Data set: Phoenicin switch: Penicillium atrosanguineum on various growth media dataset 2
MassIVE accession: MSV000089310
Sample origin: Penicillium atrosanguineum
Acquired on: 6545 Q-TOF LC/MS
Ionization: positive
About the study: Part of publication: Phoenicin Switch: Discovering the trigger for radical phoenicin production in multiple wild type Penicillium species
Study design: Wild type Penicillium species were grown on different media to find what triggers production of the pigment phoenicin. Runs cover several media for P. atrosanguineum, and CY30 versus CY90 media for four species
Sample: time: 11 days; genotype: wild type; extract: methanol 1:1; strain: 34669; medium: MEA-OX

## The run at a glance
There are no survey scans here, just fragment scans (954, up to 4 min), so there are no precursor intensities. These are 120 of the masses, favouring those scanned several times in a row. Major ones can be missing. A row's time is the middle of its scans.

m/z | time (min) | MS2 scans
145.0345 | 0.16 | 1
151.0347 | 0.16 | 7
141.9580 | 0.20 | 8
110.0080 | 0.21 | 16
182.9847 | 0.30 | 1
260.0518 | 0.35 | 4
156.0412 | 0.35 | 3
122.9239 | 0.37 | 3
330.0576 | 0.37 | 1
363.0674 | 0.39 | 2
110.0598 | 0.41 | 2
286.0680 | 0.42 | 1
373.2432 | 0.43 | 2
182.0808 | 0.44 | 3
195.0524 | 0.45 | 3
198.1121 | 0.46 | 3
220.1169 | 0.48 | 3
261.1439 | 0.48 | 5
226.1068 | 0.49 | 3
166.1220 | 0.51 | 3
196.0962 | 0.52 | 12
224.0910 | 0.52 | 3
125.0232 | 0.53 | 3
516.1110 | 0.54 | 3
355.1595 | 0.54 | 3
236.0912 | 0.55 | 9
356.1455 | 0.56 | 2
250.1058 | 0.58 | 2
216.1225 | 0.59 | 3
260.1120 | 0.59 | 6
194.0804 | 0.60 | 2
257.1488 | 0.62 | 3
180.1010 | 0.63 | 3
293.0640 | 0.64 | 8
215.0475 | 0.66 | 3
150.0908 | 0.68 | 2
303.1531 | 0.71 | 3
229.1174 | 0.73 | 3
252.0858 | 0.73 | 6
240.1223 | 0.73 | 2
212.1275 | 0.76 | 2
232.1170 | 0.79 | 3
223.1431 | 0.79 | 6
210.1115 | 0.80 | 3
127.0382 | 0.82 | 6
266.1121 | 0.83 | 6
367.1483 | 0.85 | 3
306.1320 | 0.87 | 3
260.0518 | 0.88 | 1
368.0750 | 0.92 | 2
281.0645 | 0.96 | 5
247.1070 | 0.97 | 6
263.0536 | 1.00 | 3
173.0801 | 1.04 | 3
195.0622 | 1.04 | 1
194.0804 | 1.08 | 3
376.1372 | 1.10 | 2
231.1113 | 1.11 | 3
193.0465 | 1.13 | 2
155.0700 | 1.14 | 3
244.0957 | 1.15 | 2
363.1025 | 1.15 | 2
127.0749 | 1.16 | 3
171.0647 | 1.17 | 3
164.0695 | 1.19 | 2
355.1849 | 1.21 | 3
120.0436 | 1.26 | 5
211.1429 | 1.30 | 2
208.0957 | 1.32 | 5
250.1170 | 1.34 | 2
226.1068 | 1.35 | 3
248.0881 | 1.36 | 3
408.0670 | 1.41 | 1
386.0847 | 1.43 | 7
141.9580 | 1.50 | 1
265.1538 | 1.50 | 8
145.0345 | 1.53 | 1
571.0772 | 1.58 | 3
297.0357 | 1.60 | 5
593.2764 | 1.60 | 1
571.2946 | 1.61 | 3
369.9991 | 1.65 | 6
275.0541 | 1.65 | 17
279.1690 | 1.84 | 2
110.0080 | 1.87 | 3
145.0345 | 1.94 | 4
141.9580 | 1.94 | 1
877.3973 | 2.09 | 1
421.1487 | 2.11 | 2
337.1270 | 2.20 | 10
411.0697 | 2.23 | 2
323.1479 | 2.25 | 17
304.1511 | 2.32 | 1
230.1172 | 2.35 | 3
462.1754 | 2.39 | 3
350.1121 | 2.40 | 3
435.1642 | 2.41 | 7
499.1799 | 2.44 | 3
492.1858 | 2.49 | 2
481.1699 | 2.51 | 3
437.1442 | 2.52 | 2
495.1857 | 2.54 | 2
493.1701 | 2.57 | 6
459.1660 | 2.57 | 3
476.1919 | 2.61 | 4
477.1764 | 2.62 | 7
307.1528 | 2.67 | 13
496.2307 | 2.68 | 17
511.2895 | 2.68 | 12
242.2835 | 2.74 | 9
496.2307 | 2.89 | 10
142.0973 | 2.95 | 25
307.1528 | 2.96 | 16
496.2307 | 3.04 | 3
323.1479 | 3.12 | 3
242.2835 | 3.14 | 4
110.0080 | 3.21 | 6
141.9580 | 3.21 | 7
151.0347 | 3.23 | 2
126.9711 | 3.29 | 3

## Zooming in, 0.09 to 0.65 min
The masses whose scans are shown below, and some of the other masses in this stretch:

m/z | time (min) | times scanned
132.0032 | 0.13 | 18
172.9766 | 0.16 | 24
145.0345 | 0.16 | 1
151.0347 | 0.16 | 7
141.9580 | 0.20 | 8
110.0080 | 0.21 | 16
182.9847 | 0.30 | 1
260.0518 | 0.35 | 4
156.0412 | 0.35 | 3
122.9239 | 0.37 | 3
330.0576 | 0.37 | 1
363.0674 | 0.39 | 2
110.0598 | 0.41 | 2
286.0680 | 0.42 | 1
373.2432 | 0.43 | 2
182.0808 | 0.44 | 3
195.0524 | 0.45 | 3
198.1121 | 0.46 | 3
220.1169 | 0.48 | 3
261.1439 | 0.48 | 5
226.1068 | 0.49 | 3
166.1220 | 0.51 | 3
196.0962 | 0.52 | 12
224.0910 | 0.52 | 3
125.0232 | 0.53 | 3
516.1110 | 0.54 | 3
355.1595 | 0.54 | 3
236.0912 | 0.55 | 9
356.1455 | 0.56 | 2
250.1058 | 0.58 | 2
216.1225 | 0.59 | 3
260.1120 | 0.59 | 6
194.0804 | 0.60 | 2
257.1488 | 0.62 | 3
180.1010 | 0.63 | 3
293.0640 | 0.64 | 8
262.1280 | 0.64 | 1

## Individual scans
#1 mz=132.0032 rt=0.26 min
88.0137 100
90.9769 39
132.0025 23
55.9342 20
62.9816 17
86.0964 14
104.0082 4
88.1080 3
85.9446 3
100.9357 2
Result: Likely inorganic or metal-containing ion. A better scan would help confirm this.

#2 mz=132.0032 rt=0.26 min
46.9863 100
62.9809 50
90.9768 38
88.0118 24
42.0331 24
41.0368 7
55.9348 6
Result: Likely inorganic or metal-containing ion.

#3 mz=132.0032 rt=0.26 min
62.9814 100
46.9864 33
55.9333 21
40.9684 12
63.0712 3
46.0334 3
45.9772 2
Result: Likely inorganic or metal-containing ion.

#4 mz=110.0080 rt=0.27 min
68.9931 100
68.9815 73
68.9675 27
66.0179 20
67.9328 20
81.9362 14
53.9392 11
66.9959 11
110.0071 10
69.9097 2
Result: Ion formula probably CH4NO5+. Much of the strong signal is not assigned to this ion.

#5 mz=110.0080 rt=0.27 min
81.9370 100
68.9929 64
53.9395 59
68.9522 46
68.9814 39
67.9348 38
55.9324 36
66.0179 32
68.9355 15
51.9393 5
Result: Likely inorganic or metal-containing ion.

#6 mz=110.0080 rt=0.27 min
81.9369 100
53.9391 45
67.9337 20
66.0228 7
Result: Likely inorganic or metal-containing ion. A better scan would help confirm this.

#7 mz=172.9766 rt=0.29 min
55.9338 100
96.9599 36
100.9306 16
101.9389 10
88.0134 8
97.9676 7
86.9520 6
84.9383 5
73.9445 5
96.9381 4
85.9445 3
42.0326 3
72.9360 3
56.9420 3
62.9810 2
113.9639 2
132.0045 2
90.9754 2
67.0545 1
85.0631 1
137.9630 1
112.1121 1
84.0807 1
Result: Likely inorganic or metal-containing ion.

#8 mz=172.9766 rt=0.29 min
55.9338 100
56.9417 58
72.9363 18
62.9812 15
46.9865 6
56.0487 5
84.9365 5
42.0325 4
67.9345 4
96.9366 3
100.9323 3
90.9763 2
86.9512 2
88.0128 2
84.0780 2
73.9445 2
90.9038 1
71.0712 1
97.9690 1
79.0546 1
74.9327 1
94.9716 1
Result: Likely inorganic or metal-containing ion.

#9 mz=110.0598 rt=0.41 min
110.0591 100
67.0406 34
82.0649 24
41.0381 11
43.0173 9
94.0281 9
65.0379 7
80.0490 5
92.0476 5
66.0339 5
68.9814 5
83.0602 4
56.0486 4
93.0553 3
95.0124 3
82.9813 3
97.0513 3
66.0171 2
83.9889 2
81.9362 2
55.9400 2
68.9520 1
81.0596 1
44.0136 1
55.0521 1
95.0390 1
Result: Composition C6H8NO+; not identified further.
Peaks:
- m/z 41.0381 C3H5+
- m/z 43.0173 C2H3O+
- m/z 56.0486 C3H6N+
- m/z 65.0379 C5H5+
- m/z 66.0339 C4H4N+
- m/z 80.0490 C5H6N+
- m/z 82.0649 C5H8N+
- m/z 92.0476 C6H6N+
- m/z 94.0281 C5H4NO+
- m/z 110.0591 C6H8NO+ precursor

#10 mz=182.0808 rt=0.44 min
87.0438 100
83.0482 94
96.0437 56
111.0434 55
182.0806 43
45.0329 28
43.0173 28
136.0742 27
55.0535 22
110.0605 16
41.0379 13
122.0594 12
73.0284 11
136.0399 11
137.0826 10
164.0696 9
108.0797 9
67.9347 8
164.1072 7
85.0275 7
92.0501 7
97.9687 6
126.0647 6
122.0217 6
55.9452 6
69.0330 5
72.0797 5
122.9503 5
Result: C9H12NO3+; most likely C9H11NO3 as [M+H]+. No structure assigned.
Peaks:
- m/z 41.0379 C3H5+
- m/z 43.0173 C2H3O+
- m/z 45.0329 C2H5O+
- m/z 55.0535 C4H7+
- m/z 69.0330 C4H5O+
- m/z 73.0284 C3H5O2+
- m/z 83.0482 C5H7O+
- m/z 85.0275 C4H5O2+
- m/z 87.0438 C4H7O2+
- m/z 92.0501 C6H6N+
- m/z 96.0437 C5H6NO+
- m/z 108.0797 C7H10N+
- m/z 110.0605 C6H8NO+
- m/z 111.0434 C6H7O2+
- m/z 122.0217 C6H4NO2+
- m/z 122.0594 C7H8NO+
- m/z 136.0399 C7H6NO2+
- m/z 136.0742 C8H10NO+
- m/z 164.0696 C9H10NO2+
- m/z 182.0806 C9H12NO3+ precursor
Chance of each structure for C9H11NO3 [M+H]+:
- 4-(2-Formyl-1H-pyrrol-1-yl)butanoic acid, O=Cc1cccn1CCCC(=O)O (0.07)
- 4-(4-oxo-1-pyridinyl)butanoic acid, O=C(O)CCCn1ccc(=O)cc1 (0.03)
- none of these (0.90)

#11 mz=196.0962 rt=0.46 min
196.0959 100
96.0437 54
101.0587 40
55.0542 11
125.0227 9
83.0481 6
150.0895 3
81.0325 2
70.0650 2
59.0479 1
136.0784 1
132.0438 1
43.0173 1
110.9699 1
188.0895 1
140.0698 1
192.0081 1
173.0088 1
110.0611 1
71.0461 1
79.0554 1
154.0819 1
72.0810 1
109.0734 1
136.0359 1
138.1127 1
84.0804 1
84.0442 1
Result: Composition C10H14NO3+; not identified further.
Peaks:
- m/z 55.0542 C4H7+
- m/z 83.0481 C5H7O+
- m/z 96.0437 C5H6NO+
- m/z 101.0587 C5H9O2+
- m/z 125.0227 C6H5O3+
- m/z 150.0895 C9H12NO+
- m/z 196.0959 C10H14NO3+ precursor
Chance of each structure for C10H13NO3 [M+H]+:
- 5-(4-oxo-1-pyridinyl)pentanoic acid, O=C(O)CCCCn1ccc(=O)cc1 (0.14)
- O=C([O-])CCCC[n+]1cccc(O)c1 (in silico) (0.03)
- none of these (0.83)

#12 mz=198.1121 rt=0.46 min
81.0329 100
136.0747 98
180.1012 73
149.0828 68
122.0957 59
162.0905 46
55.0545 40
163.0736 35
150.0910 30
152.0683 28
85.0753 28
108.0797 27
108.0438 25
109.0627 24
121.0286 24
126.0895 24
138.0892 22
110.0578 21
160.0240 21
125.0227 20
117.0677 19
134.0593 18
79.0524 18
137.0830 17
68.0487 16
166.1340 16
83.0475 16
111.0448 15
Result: C10H16NO3+; most likely C10H15NO3 as [M+H]+. No structure assigned.
Peaks:
- m/z 55.0545 C4H7+
- m/z 68.0487 C4H6N+
- m/z 79.0524 C6H7+
- m/z 81.0329 C5H5O+
- m/z 83.0475 C5H7O+
- m/z 108.0438 C6H6NO+
- m/z 108.0797 C7H10N+
- m/z 109.0627 C7H9O+
- m/z 110.0578 C6H8NO+
- m/z 111.0448 C6H7O2+
- m/z 117.0677 C9H9+
- m/z 121.0286 C7H5O2+
- m/z 122.0957 C8H12N+
- m/z 125.0227 C6H5O3+
- m/z 126.0895 C7H12NO+
- m/z 134.0593 C8H8NO+
- m/z 136.0747 C8H10NO+
- m/z 138.0892 C8H12NO+
- m/z 150.0910 C9H12NO+
- m/z 152.0683 C8H10NO2+
- m/z 162.0905 C10H12NO+
- m/z 163.0736 C10H11O2+
- m/z 180.1012 C10H14NO2+

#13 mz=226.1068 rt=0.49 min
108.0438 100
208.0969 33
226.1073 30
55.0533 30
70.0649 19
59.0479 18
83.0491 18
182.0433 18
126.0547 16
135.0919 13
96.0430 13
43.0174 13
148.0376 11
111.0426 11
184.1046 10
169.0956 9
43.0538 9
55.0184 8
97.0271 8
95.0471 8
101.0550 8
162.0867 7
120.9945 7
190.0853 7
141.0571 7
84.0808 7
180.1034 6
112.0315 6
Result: C11H16NO4+; most likely C11H15NO4 as [M+H]+. No structure assigned.
Peaks:
- m/z 43.0174 C2H3O+
- m/z 43.0538 C3H7+
- m/z 55.0184 C3H3O+
- m/z 55.0533 C4H7+
- m/z 59.0479 C3H7O+
- m/z 70.0649 C4H8N+
- m/z 83.0491 C5H7O+
- m/z 84.0808 C5H10N+
- m/z 95.0471 C6H7O+
- m/z 96.0430 C5H6NO+
- m/z 97.0271 C5H5O2+
- m/z 108.0438 C6H6NO+
- m/z 111.0426 C6H7O2+
- m/z 126.0547 C6H8NO2+
- m/z 148.0376 C8H6NO2+
- m/z 180.1034 C10H14NO2+
- m/z 182.0433 C8H8NO4+
- m/z 190.0853 C11H12NO2+
- m/z 208.0969 C11H14NO3+
- m/z 226.1073 C11H16NO4+ precursor

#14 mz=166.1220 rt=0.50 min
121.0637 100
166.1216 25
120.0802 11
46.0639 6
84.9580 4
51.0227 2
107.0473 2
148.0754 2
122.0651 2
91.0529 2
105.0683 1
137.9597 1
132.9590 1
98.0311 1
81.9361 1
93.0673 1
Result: Composition C10H16NO+; not identified further.
Peaks:
- m/z 46.0639 C2H8N+
- m/z 120.0802 C8H10N+
- m/z 121.0637 C8H9O+
- m/z 166.1216 C10H16NO+ precursor

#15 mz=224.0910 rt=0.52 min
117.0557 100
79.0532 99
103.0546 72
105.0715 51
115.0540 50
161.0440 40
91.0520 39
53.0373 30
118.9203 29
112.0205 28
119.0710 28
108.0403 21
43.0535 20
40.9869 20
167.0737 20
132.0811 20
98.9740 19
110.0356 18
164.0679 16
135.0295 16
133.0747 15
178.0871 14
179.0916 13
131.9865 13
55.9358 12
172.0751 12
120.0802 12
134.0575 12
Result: C11H14NO4+; most likely C11H13NO4 as [M+H]+. No structure assigned.
Peaks:
- m/z 43.0535 C3H7+
- m/z 53.0373 C4H5+
- m/z 79.0532 C6H7+
- m/z 103.0546 C8H7+
- m/z 105.0715 C8H9+
- m/z 115.0540 C9H7+
- m/z 117.0557 C5H9O3+
- m/z 119.0710 C5H11O3+
- m/z 120.0802 C8H10N+
- m/z 132.0811 C9H10N+
- m/z 178.0871 C10H12NO2+

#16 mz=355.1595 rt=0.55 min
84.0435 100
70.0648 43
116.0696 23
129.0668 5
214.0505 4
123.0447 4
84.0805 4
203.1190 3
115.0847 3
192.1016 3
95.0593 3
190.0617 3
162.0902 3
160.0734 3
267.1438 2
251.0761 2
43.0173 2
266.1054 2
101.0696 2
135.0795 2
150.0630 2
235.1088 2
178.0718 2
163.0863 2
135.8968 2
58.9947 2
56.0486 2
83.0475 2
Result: Ion formula probably C15H23N4O6+.
Peaks:
- m/z 70.0648 C4H8N+
- m/z 84.0435 C4H6NO+
- m/z 116.0696 C5H10NO2+
- m/z 129.0668 C5H9N2O2+
Chance of each structure for C15H22N4O6 [M+H]+:
- Pglu-glu-pro-amide, NC(=O)C1CCCN1C(=O)C(CCC(=O)O)NC(=O)C1CCC(=O)N1 (0.29)
- NC(=O)CCC(NC(=O)C1CCC(=O)N1)C(=O)N1CCCC1C(=O)O (in silico) (0.04)
- none of these (0.67)

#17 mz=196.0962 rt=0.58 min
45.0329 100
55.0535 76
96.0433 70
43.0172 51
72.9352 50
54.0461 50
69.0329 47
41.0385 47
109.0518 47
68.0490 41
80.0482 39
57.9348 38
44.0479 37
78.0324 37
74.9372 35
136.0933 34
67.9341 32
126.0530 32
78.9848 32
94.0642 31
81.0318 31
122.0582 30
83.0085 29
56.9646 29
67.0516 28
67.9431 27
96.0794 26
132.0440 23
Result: C10H14NO3+; most likely C10H13NO3 as [M+H]+. No structure assigned.
Peaks:
- m/z 41.0385 C3H5+
- m/z 43.0172 C2H3O+
- m/z 44.0479 C2H6N+
- m/z 45.0329 C2H5O+
- m/z 55.0535 C4H7+
- m/z 68.0490 C4H6N+
- m/z 69.0329 C4H5O+
- m/z 78.0324 C5H4N+
- m/z 80.0482 C5H6N+
- m/z 81.0318 C5H5O+
- m/z 94.0642 C6H8N+
- m/z 96.0433 C5H6NO+
- m/z 96.0794 C6H10N+
- m/z 122.0582 C7H8NO+
- m/z 126.0530 C6H8NO2+
- m/z 132.0440 C8H6NO+

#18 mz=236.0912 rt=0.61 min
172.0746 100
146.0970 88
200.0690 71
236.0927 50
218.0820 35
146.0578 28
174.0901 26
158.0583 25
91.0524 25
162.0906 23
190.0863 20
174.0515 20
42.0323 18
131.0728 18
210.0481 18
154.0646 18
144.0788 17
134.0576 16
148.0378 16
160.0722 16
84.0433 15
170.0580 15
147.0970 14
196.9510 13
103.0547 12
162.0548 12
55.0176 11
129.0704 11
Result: C12H14NO4+; most likely C12H13NO4 as [M+H]+. No structure assigned.
Peaks:
- m/z 42.0323 C2H4N+
- m/z 55.0176 C3H3O+
- m/z 84.0433 C4H6NO+
- m/z 91.0524 C7H7+
- m/z 103.0547 C8H7+
- m/z 129.0704 C10H9+
- m/z 144.0788 C10H10N+
- m/z 146.0970 C10H12N+
- m/z 148.0378 C8H6NO2+
- m/z 154.0646 C11H8N+
- m/z 158.0583 C10H8NO+
- m/z 162.0548 C9H8NO2+
- m/z 162.0906 C10H12NO+
- m/z 170.0580 C11H8NO+
- m/z 172.0746 C11H10NO+
- m/z 174.0901 C11H12NO+
- m/z 190.0863 C11H12NO2+
- m/z 200.0690 C12H10NO2+
- m/z 218.0820 C12H12NO3+
- m/z 236.0927 C12H14NO4+ precursor
Chance of each structure for C12H13NO4 [M+H]+:
- O=C1C=C2C3C4ON5C3CCC5C2(CC4O)O1 (0.43)
- O=C1C=C2C=CC(O)CC2(C2CCC=[N+]2[O-])O1 (0.07)
- 8-hydroxy-4-(1-hydroxyethyl)quinoline-2-carboxylic acid, CC(O)c1cc(C(=O)O)nc2c1C=CCC2O (0.03)
- none of these (0.47)

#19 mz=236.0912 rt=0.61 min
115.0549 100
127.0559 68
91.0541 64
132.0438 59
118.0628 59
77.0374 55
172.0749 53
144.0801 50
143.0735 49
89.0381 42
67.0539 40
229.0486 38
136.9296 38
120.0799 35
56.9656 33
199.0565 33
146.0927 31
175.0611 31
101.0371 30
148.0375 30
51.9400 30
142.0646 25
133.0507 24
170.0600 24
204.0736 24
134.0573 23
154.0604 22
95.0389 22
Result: Ion formula probably C12H14NO4+.
Peaks:
- m/z 67.0539 C5H7+
- m/z 77.0374 C6H5+
- m/z 89.0381 C7H5+
- m/z 91.0541 C7H7+
- m/z 101.0371 C8H5+
- m/z 115.0549 C9H7+
- m/z 120.0799 C8H10N+
- m/z 132.0438 C8H6NO+
- m/z 133.0507 C5H9O4+
- m/z 142.0646 C10H8N+
- m/z 144.0801 C10H10N+
- m/z 148.0375 C8H6NO2+
- m/z 170.0600 C11H8NO+
- m/z 172.0749 C11H10NO+

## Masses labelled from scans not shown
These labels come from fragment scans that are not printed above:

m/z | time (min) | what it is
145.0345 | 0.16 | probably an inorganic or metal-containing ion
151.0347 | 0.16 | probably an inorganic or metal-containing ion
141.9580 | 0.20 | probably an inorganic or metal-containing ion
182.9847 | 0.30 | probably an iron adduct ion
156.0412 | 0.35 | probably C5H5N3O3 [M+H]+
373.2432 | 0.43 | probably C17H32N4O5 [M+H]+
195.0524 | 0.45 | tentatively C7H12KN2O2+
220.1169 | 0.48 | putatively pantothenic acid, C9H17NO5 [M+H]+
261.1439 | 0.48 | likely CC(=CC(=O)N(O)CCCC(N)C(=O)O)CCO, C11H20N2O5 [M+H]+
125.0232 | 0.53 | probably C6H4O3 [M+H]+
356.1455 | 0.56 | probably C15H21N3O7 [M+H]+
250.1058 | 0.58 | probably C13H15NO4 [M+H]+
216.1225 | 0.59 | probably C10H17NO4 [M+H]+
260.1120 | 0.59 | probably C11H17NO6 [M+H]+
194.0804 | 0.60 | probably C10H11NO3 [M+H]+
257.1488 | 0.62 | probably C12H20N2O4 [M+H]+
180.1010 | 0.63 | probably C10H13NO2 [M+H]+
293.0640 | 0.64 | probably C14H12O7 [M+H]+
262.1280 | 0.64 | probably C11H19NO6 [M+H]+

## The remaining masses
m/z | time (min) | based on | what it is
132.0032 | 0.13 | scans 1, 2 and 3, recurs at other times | probably an inorganic or metal-containing ion (perhaps background, or a peak's tail)
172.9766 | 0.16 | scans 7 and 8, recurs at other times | probably an inorganic or metal-containing ion (perhaps background, or a peak's tail)
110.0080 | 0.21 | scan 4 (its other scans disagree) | tentatively CH4NO5+ (the spectrum may be mixed)
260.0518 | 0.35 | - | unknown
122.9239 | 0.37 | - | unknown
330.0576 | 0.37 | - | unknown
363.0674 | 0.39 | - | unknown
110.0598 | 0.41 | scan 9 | C6H8NO+
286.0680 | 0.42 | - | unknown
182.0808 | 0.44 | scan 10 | probably C9H11NO3 [M+H]+
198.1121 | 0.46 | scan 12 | probably C10H15NO3 [M+H]+
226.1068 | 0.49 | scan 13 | probably C11H15NO4 [M+H]+
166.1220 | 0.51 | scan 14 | C10H16NO+
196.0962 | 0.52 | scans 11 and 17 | probably C10H13NO3 [M+H]+
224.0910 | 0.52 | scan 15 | probably C11H13NO4 [M+H]+
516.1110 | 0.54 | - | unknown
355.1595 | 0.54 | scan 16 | tentatively C15H23N4O6+
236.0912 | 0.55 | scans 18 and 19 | probably C12H13NO4 [M+H]+